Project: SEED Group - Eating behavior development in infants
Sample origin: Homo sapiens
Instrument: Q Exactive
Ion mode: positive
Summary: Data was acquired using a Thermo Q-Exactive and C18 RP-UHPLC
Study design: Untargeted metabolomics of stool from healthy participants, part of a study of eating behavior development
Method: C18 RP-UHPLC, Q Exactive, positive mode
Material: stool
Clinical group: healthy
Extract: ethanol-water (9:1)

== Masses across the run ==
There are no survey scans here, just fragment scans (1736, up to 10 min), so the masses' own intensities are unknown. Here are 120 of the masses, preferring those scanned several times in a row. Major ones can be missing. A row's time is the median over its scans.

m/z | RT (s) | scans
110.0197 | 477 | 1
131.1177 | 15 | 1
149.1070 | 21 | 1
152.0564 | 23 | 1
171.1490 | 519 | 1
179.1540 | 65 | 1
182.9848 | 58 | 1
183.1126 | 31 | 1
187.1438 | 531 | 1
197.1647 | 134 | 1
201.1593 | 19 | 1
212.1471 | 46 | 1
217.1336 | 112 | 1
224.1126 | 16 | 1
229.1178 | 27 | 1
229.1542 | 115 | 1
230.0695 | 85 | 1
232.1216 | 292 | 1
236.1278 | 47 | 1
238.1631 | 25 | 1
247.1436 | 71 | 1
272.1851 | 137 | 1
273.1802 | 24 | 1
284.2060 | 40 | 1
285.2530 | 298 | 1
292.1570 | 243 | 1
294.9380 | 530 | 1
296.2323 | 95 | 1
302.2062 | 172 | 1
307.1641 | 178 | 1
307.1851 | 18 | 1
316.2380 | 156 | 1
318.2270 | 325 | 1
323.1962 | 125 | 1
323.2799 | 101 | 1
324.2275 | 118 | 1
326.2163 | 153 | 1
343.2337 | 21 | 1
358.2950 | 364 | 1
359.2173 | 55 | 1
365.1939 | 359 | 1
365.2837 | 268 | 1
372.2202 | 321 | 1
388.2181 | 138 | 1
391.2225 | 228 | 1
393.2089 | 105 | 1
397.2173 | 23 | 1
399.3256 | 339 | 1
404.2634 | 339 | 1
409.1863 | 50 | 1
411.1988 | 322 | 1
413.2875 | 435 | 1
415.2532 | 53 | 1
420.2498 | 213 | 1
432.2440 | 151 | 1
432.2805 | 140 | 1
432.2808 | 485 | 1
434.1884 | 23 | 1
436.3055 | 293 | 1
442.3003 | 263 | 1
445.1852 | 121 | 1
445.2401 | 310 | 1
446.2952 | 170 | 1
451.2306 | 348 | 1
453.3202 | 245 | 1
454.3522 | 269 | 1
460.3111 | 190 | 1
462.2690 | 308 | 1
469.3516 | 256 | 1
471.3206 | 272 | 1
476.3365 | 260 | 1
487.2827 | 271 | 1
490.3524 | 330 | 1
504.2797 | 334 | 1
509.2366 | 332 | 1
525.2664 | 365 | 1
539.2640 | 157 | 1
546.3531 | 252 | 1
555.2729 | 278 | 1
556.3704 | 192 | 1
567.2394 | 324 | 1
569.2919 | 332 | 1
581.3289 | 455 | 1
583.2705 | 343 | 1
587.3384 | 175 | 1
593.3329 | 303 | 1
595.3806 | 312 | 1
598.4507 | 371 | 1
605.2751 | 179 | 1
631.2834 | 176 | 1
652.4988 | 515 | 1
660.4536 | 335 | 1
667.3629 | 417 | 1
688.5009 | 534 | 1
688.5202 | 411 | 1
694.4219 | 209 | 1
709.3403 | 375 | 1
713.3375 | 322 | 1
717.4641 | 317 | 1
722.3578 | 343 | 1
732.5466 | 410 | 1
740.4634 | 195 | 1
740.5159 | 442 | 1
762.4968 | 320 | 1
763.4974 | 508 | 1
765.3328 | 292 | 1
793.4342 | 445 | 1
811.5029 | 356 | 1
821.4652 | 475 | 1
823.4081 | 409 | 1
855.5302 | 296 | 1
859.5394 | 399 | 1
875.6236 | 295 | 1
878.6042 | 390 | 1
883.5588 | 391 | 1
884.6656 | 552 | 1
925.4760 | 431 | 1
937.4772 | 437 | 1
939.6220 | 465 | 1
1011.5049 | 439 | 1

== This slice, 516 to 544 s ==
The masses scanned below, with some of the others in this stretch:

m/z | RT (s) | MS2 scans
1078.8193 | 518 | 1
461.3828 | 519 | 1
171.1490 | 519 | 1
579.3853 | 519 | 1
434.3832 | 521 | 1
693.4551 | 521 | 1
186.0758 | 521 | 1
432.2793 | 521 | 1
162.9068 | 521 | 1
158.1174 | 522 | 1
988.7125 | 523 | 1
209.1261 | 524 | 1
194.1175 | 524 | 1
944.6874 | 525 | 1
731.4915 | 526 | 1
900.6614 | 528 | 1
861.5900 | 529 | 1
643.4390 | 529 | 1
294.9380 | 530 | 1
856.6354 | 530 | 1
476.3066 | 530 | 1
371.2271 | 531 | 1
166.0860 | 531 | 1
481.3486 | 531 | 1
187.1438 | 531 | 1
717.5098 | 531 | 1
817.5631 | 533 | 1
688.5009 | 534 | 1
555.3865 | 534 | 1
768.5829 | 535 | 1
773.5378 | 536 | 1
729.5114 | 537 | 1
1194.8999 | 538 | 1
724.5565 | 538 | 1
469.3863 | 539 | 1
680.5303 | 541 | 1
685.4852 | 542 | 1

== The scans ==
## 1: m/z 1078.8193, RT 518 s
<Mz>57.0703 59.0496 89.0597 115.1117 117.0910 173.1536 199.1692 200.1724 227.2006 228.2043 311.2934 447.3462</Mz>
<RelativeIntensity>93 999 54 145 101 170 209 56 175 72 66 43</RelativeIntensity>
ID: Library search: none. No confident formula. Small ions: 173.1536 C10H21O2+, 117.0910 C6H13O2+, 115.1117 C7H15O+, 89.0597 C4H9O2+, 59.0496 C3H7O+, 57.0703 C4H9+.

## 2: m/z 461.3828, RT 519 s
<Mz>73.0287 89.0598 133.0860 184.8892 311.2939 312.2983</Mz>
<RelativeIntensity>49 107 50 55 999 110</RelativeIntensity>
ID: Ion C26H53O6+, likely [M+H]+ of C26H52O6; structure open. Confidence 0.96.
Candidates for C26H52O6 [M+H]+, with the chance of each:
2-[2-[2-(2-hydroxyethoxy)ethoxy]ethoxy]ethyl octadecanoate, CCCCCCCCCCCCCCCCCC(=O)OCCOCCOCCOCCO (0.42)
other (0.58)
Annotated peaks:
311.2939 C20H39O2+ loss of C6H14O4
73.0287 C3H5O2+

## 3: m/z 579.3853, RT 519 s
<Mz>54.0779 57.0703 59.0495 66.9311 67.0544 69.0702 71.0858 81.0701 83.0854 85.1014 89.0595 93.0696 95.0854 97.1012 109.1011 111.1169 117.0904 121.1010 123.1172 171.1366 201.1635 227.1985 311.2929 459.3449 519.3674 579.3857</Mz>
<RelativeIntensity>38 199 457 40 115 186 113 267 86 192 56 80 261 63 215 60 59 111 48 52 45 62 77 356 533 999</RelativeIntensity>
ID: Tentative composition C31H56NaO8+. Confidence 0.56.
Annotated peaks:
579.3857 precursor
519.3674 C31H51O6+
201.1635 C15H21+
123.1172 C9H15+
121.1010 C9H13+
117.0904 C6H13O2+
111.1169 C8H15+
109.1011 C8H13+
97.1012 C7H13+
95.0854 C7H11+
93.0696 C7H9+
85.1014 C6H13+
83.0854 C6H11+
81.0701 C6H9+
71.0858 C5H11+
69.0702 C5H9+
67.0544 C5H7+
59.0495 C3H7O+
57.0703 C4H9+

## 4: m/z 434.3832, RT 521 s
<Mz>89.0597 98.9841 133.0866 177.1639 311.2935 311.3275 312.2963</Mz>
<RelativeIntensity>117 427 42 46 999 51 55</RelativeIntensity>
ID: Composition C24H52NO5+; not identified further. Some main peaks are unassigned, so the spectrum may be mixed.

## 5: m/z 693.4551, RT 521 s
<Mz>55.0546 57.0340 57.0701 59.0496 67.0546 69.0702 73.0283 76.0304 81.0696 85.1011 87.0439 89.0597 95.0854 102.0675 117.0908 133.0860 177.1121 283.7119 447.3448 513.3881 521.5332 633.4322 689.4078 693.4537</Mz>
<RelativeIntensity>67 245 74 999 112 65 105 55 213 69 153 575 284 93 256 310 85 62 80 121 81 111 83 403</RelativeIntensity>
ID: Tentative composition C37H66NaO10+. A better scan would help confirm this. Confidence 0.73.
Annotated peaks:
693.4537 precursor
633.4322 C35H62NaO8+ loss of C2H4O2
447.3448 C26H48NaO4+
117.0908 C6H13O2+
95.0854 C7H11+
87.0439 C4H7O2+
85.1011 C6H13+
81.0696 C6H9+
73.0283 C3H5O2+
69.0702 C5H9+
67.0546 C5H7+
59.0496 C3H7O+
57.0701 C4H9+
57.0340 C3H5O+
55.0546 C4H7+

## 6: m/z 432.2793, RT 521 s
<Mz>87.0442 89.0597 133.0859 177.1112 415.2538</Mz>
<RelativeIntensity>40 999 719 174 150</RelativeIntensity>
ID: Likely Nonaethylene glycol, OCCOCCOCCOCCOCCOCCOCCOCCOCCO (C18H38O10, [M+NH4]+). Confidence 0.88. Likely class: Organooxygen compounds.
Candidates for C18H38O10 [M+NH4]+, with the chance of each:
Nonaethylene glycol, OCCOCCOCCOCCOCCOCCOCCOCCOCCO (0.88)
other (0.12)
Annotated peaks:
415.2538 C18H39O10+ loss of NH3
177.1112 C8H17O4+ (*CCOCCOCCOCCO)
89.0597 C4H9O2+ (*CCOCCO)
87.0442 C4H7O2+

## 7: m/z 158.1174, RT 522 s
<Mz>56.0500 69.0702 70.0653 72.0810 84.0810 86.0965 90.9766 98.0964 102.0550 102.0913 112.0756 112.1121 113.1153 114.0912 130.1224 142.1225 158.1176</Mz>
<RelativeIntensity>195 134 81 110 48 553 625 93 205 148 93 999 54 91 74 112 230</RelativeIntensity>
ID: Ion C8H16NO2+, likely [M+H]+ of C8H15NO2; structure open. Confidence 0.89.
Candidates for C8H15NO2 [M+H]+, with the chance of each:
2-(ethenylamino)-4-methylpentanoic acid, C=CNC(CC(C)C)C(=O)O (0.07)
2-methyl-4-(2-methylpropyl)-1,3-oxazolidin-5-one, CC(C)CC1NC(C)OC1=O (0.07)
other (0.86)
Annotated peaks:
158.1176 precursor
130.1224 C7H16NO+ loss of CO
114.0912 C6H12NO+ loss of C2H4O
112.1121 C7H14N+ loss of CH2O2
112.0756 C6H10NO+ loss of C2H6O
102.0913 C5H12NO+ loss of C3H4O
102.0550 C4H8NO2+ loss of C4H8
98.0964 C6H12N+ loss of C2H4O2
86.0965 C5H12N+ loss of C3H4O2
84.0810 C5H10N+ loss of C3H6O2
72.0810 C4H10N+ loss of C4H6O2
70.0653 C4H8N+ loss of C4H8O2
69.0702 C5H9+ loss of C3H7NO2
56.0500 C3H6N+ loss of C5H10O2

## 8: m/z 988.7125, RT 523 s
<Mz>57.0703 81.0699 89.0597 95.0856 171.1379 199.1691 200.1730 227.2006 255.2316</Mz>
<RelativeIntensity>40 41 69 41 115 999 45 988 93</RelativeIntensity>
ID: Ion C50H102NO17+, likely [M+NH4]+ of C50H98O17; structure open. Confidence 0.75.
Candidates for C50H98O17 [M+NH4]+, with the chance of each:
CCCCCCCCCCCC(=O)OCCOCCOCCOCCOCCOCCOCCOCCOCCOCCOCCOCCOCCOCCOC(=O)CCCCCCCCC (in silico) (0.16)
other (0.84)
Annotated peaks:
255.2316 C16H31O2+
227.2006 C14H27O2+
199.1691 C12H23O2+
171.1379 C10H19O2+
95.0856 C7H11+
89.0597 C4H9O2+
81.0699 C6H9+
57.0703 C4H9+

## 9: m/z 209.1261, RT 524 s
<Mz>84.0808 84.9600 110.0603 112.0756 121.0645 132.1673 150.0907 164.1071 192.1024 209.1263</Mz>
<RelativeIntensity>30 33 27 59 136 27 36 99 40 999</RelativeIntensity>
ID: Ion C9H18N2NaO2+, likely [M+Na]+ of C9H18N2O2; structure open. This ion alone may not settle the call. Confidence 0.86.
Annotated peaks:
209.1263 precursor
150.0907 C9H12NO+
121.0645 C8H9O+
112.0756 C6H10NO+ loss of C3H8NNaO
110.0603 C6H8NO+
84.0808 C5H10N+ loss of C4H8NNaO2

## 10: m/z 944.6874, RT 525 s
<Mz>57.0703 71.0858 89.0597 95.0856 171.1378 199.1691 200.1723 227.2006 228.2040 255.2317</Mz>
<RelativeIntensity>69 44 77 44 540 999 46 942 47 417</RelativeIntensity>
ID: Ion C48H98NO16+, likely [M+NH4]+ of C48H94O16; structure open. Confidence 0.88. Likely class: Glycerolipids.
Candidates for C48H94O16 [M+NH4]+, with the chance of each:
CCCCCCCCCCCCCC(=O)OCCOCCOCCOCCOCCOCCOCCOCCOCCOCCOCCOCCOCCOC(=O)CCCCCCC (in silico) (0.11)
CCCCCCCCCCCC(=O)OCCOCCOCCOCCOCCOCCOCCOCCOCCOCCOCCOCCOCCOC(=O)CCCCCCCCC (in silico) (0.10)
other (0.79)
Annotated peaks:
255.2317 C16H31O2+
227.2006 C14H27O2+
199.1691 C12H23O2+
171.1378 C10H19O2+
95.0856 C7H11+
89.0597 C4H9O2+
71.0858 C5H11+
57.0703 C4H9+

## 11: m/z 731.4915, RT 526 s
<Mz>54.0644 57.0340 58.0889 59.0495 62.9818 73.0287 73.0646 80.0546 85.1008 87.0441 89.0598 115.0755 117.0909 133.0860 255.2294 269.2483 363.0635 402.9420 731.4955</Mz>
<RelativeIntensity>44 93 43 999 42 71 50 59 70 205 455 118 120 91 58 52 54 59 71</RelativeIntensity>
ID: Tentatively CCCCCCCCCCCCCCCCCC(=O)OCCOCCOCCOCCOCCOCCOCCOCCOCCC(=O)O or a related isomer (C37H72O12, [M+Na]+). This ion alone may not settle the call. Confidence 0.52.
Annotated peaks:
731.4955 precursor
269.2483 C17H33O2+
117.0909 C6H13O2+
115.0755 C6H11O2+
89.0598 C4H9O2+
87.0441 C4H7O2+
85.1008 C6H13+
73.0646 C4H9O+
73.0287 C3H5O2+
59.0495 C3H7O+
57.0340 C3H5O+

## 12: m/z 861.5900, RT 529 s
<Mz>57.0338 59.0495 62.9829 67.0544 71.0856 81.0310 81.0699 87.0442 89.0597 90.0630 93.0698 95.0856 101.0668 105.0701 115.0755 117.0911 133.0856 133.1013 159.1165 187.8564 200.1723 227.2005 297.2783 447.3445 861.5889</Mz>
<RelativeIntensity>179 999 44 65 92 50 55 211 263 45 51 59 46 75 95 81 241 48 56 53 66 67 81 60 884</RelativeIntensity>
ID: Tentative composition C44H86NaO14+. A better scan would help confirm this. Confidence 0.72.
Candidates for C44H86O14 [M+Na]+, with the chance of each:
CCCCCCCCCCCC(=O)OCCOCCOCCOCCOCCOCCOCCOCCOCCOCCOCCOC(=O)CCCCCCCCC (0.24)
other (0.76)
Annotated peaks:
861.5889 precursor
447.3445 C26H48NaO4+
297.2783 C19H37O2+
227.2005 C14H27O2+
159.1165 C12H15+
117.0911 C6H13O2+
115.0755 C6H11O2+
105.0701 C8H9+
95.0856 C7H11+
93.0698 C7H9+
89.0597 C4H9O2+
87.0442 C4H7O2+
81.0699 C6H9+
81.0310 C3H6NaO+
71.0856 C5H11+
67.0544 C5H7+
59.0495 C3H7O+
57.0338 C3H5O+

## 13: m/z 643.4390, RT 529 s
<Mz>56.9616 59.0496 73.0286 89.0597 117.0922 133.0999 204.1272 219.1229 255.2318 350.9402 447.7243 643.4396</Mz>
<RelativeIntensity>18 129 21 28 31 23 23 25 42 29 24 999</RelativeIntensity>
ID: Tentatively CCCCCCCCCCCCCCCCCC(=O)OCCOCCOCCOCCOCCOCCOCCC(=O)O or a related isomer (C33H64O10, [M+Na]+). This ion alone may not settle the call. Confidence 0.56.
Annotated peaks:
643.4396 precursor
255.2318 C16H31O2+
219.1229 C10H19O5+
89.0597 C4H9O2+
73.0286 C3H5O2+
59.0496 C3H7O+

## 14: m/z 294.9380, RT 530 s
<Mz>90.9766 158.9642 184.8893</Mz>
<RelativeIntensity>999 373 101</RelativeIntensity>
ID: Likely salt cluster ion. Confidence 0.80.

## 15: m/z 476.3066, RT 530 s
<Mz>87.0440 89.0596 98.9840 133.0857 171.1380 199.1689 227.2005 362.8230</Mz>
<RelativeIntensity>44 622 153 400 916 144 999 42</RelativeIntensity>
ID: Likely decaethylene glycol, OCCOCCOCCOCCOCCOCCOCCOCCOCCOCCO (C20H42O11, [M+NH4]+). Confidence 0.78.
Candidates for C20H42O11 [M+NH4]+, with the chance of each:
decaethylene glycol, OCCOCCOCCOCCOCCOCCOCCOCCOCCOCCO (0.78)
other (0.22)
Annotated peaks:
227.2005 C14H27O2+
199.1689 C12H23O2+
171.1380 C10H19O2+
89.0596 C4H9O2+ (*CCOCCO)
87.0440 C4H7O2+

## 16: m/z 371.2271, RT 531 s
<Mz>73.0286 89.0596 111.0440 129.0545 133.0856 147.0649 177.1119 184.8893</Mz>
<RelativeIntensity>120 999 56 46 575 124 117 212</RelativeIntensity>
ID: Likely Octaethylene glycol, OCCOCCOCCOCCOCCOCCOCCOCCO (C16H34O9, [M+H]+). Confidence 0.88. Likely class: Organooxygen compounds.
Candidates for C16H34O9 [M+H]+, with the chance of each:
Octaethylene glycol, OCCOCCOCCOCCOCCOCCOCCOCCO (0.88)
other (0.12)
Annotated peaks:
177.1119 C8H17O4+ (*CCOCCOCCOCCO)
147.0649 C6H11O4+
129.0545 C6H9O3+
111.0440 C6H7O2+
89.0596 C4H9O2+ (*CCOCCO)
73.0286 C3H5O2+

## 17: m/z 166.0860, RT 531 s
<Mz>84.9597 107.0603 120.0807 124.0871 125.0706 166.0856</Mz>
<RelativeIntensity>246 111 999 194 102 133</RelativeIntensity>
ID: Likely Phenylalanine, NC(Cc1ccccc1)C(=O)O (C9H11NO2, [M+H]+). Confidence 0.81. Likely class: Carboxylic acids and derivatives. A better scan would help confirm this.
Candidates for C9H11NO2 [M+H]+, with the chance of each:
Phenylalanine, NC(Cc1ccccc1)C(=O)O (0.81)
other (0.19)
Annotated peaks:
166.0856 precursor
120.0807 C8H10N+ phenylalanine immonium

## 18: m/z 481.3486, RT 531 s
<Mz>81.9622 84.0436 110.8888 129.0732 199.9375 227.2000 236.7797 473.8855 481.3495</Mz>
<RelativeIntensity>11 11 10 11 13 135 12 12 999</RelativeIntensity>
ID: Ion C26H50NaO6+, likely [M+Na]+ of C26H50O6; structure open. This ion alone may not settle the call. Confidence 0.83.
Annotated peaks:
481.3495 precursor
227.2000 C14H27O2+

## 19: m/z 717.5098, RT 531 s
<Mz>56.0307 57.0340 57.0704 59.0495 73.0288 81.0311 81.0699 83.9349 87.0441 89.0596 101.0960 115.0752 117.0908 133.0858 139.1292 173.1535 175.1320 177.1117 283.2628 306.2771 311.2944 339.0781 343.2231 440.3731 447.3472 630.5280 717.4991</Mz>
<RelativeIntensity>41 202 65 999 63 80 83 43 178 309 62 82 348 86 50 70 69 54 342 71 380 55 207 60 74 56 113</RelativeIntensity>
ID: Tentative composition C37H74NaO11+. This ion alone may not settle the call. Confidence 0.61.
Annotated peaks:
311.2944 C20H39O2+
283.2628 C18H35O2+
175.1320 C9H19O3+
173.1535 C10H21O2+
117.0908 C6H13O2+
115.0752 C6H11O2+
101.0960 C6H13O+
87.0441 C4H7O2+
81.0699 C6H9+
81.0311 C3H6NaO+
73.0288 C3H5O2+
59.0495 C3H7O+
57.0704 C4H9+
57.0340 C3H5O+

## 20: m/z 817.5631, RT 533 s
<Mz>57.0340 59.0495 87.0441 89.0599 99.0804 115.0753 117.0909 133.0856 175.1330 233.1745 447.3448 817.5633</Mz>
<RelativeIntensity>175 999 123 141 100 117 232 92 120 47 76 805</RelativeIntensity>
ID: Tentatively CCCCCCCCCCCC(=O)OCCOCCOCCOCCOCCOCCOCCOCCOCCOCCOC(=O)CCCCCCCCC or a related isomer (C42H82O13, [M+Na]+). A better scan would help confirm this. Confidence 0.59.
Annotated peaks:
817.5633 precursor
447.3448 C26H48NaO4+
233.1745 C12H25O4+
175.1330 C9H19O3+
117.0909 C6H13O2+
115.0753 C6H11O2+
99.0804 C6H11O+
89.0599 C4H9O2+
87.0441 C4H7O2+
59.0495 C3H7O+
57.0340 C3H5O+

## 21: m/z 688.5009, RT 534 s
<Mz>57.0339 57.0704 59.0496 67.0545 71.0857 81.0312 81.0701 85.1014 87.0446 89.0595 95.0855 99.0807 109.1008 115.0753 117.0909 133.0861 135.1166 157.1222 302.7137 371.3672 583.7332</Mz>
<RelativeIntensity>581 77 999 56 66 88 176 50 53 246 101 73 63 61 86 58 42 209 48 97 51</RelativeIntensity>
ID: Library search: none. Formula candidates: C37H70NO10+, score 0.14. Small ions: 157.1222 C9H17O2+, 117.0909 C6H13O2+, 115.0753 C6H11O2+, 109.1008 C8H13+, 99.0807 C6H11O+, 95.0855 C7H11+, 89.0595 C4H9O2+, 87.0446 C4H7O2+, 85.1014 C6H13+, 81.0701 C6H9+, 71.0857 C5H11+, 67.0545 C5H7+, 59.0496 C3H7O+, 57.0704 C4H9+, 57.0339 C3H5O+. Often a marker: 89.0595 (polyethylene glycol unit); isomers are possible.

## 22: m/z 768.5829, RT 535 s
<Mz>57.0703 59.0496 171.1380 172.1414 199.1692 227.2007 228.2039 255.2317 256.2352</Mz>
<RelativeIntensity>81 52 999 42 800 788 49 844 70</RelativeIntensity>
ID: Ion C40H82NO12+, likely [M+NH4]+ of C40H78O12; structure open. Confidence 0.99. Likely class: Glycerolipids.
Candidates for C40H78O12 [M+NH4]+, with the chance of each:
CCCCCCCCCCCC(=O)OCCOCCOCCOCCOCCOCCOCCOCCOCCOC(=O)CCCCCCCCC (0.44)
CCCCCCCCCCCCCC(=O)OCCOCCOCCOCCOCCOCCOCCOCCOCCOC(=O)CCCCCCC (in silico) (0.08)
other (0.48)
Annotated peaks:
255.2317 C16H31O2+
227.2007 C14H27O2+
199.1692 C12H23O2+
171.1380 C10H19O2+
59.0496 C3H7O+
57.0703 C4H9+

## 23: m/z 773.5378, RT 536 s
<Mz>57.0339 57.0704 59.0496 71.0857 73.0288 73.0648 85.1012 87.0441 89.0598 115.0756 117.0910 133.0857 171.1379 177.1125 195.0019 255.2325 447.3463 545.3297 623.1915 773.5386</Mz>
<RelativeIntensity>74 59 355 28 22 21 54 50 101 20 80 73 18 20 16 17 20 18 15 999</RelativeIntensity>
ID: Elutes with scan 22, and the two masses fit one molecule, C40H78O12, as [M+NH4]+ there and [M+Na]+ here. Tentatively CCCCCCCCCCCC(=O)OCCOCCOCCOCCOCCOCCOCCOCCOCCOC(=O)CCCCCCCCC or a related isomer (C40H78O12, [M+Na]+). Confidence 0.52. Likely class: Glycerolipids. This ion alone may not settle the call.
Annotated peaks:
773.5386 precursor
545.3297 C26H50NaO10+
255.2325 C16H31O2+
177.1125 C8H17O4+
171.1379 C10H19O2+
117.0910 C6H13O2+
115.0756 C6H11O2+
89.0598 C4H9O2+
87.0441 C4H7O2+
85.1012 C6H13+
73.0648 C4H9O+
73.0288 C3H5O2+
71.0857 C5H11+
59.0496 C3H7O+
57.0704 C4H9+
57.0339 C3H5O+

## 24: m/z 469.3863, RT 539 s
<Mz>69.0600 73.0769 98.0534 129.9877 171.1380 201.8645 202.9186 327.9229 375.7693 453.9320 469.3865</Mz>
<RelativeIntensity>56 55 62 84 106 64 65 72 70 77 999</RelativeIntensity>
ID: Composition C26H54NaO5+; not identified further. This ion alone may not settle the call.

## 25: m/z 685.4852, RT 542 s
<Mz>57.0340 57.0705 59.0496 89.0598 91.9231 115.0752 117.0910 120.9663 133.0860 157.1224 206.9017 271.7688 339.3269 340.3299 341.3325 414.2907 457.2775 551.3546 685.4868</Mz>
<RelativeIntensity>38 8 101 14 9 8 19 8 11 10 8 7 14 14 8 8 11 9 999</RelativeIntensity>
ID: Ion C36H70NaO10+, likely [M+Na]+ of C36H70O10; structure open. This ion alone may not settle the call. Confidence 0.92.
Annotated peaks:
685.4868 precursor
457.2775 C22H42NaO8+
157.1224 C9H17O2+
117.0910 C6H13O2+
115.0752 C6H11O2+
59.0496 C3H7O+
57.0705 C4H9+
57.0340 C3H5O+

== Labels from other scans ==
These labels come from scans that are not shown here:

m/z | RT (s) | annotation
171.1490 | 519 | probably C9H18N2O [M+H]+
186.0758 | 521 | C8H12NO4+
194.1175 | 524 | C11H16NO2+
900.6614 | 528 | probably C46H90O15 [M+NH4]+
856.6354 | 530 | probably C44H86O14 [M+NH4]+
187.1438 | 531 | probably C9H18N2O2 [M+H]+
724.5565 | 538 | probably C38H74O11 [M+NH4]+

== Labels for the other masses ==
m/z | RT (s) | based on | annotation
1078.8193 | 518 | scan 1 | not assigned
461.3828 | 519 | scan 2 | probably C26H52O6 [M+H]+
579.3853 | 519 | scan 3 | tentatively C31H56NaO8+
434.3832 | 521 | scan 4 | probably C24H52NO5+ (the spectrum may be mixed)
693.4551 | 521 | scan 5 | tentatively C37H66NaO10+
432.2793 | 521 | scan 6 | likely Nonaethylene glycol, C18H38O10 [M+NH4]+, usually a lab contaminant
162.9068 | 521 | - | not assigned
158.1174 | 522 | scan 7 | probably C8H15NO2 [M+H]+
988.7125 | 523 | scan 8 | probably C50H98O17 [M+NH4]+
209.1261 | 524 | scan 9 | probably C9H18N2O2 [M+Na]+
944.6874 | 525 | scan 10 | probably C48H94O16 [M+NH4]+
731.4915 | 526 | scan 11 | tentatively CCCCCCCCCCCCCCCCCC(=O)OCCOCCOCCOCCOCCOCCOCCOCCOCCC(=O)O or an isomer, C37H72O12 [M+Na]+, usually a lab contaminant
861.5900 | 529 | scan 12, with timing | probably [M+Na]+ of the molecule that gives 856.6354 (C44H86O14)
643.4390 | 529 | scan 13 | tentatively CCCCCCCCCCCCCCCCCC(=O)OCCOCCOCCOCCOCCOCCOCCC(=O)O or an isomer, C33H64O10 [M+Na]+, usually a lab contaminant
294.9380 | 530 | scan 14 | probably a salt cluster ion
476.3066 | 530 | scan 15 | likely decaethylene glycol, C20H42O11 [M+NH4]+, usually a lab contaminant
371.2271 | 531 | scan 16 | likely Octaethylene glycol, C16H34O9 [M+H]+, usually a lab contaminant
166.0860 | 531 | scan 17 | likely Phenylalanine, C9H11NO2 [M+H]+
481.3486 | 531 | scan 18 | probably C26H50O6 [M+Na]+
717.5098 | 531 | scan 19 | tentatively C37H74NaO11+
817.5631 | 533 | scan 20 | tentatively CCCCCCCCCCCC(=O)OCCOCCOCCOCCOCCOCCOCCOCCOCCOCCOC(=O)CCCCCCCCC or an isomer, C42H82O13 [M+Na]+, usually a lab contaminant
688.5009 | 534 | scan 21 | not assigned
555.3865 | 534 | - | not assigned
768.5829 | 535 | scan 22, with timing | probably [M+NH4]+ of the molecule that gives 773.5378 (C40H78O12), usually a lab contaminant
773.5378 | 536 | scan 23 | tentatively CCCCCCCCCCCC(=O)OCCOCCOCCOCCOCCOCCOCCOCCOCCOC(=O)CCCCCCCCC or an isomer, C40H78O12 [M+Na]+, usually a lab contaminant
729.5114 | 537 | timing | probably [M+Na]+ of the molecule that gives 724.5565 (C38H74O11)
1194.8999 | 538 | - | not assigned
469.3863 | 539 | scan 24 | probably C26H54NaO5+
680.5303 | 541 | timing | probably [M+NH4]+ of the molecule that gives 685.4852 (C36H70O10)
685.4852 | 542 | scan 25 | probably C36H70O10 [M+Na]+

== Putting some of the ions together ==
- At 530 s, 2 masses probably come from one molecule, C44H86O14: 856.6354 [M+NH4]+ and 861.5900 [M+Na]+.
- At 536 s, 2 masses probably come from one molecule, tentatively CCCCCCCCCCCC(=O)OCCOCCOCCOCCOCCOCCOCCOCCOCCOC(=O)CCCCCCCCC or an isomer (C40H78O12), usually a lab contaminant: 773.5378 [M+Na]+ and 768.5829 [M+NH4]+.
- At 538 s, 2 masses probably come from one molecule, C38H74O11: 724.5565 [M+NH4]+ and 729.5114 [M+Na]+.
- At 542 s, 2 masses probably come from one molecule, C36H70O10: 685.4852 [M+Na]+ and 680.5303 [M+NH4]+.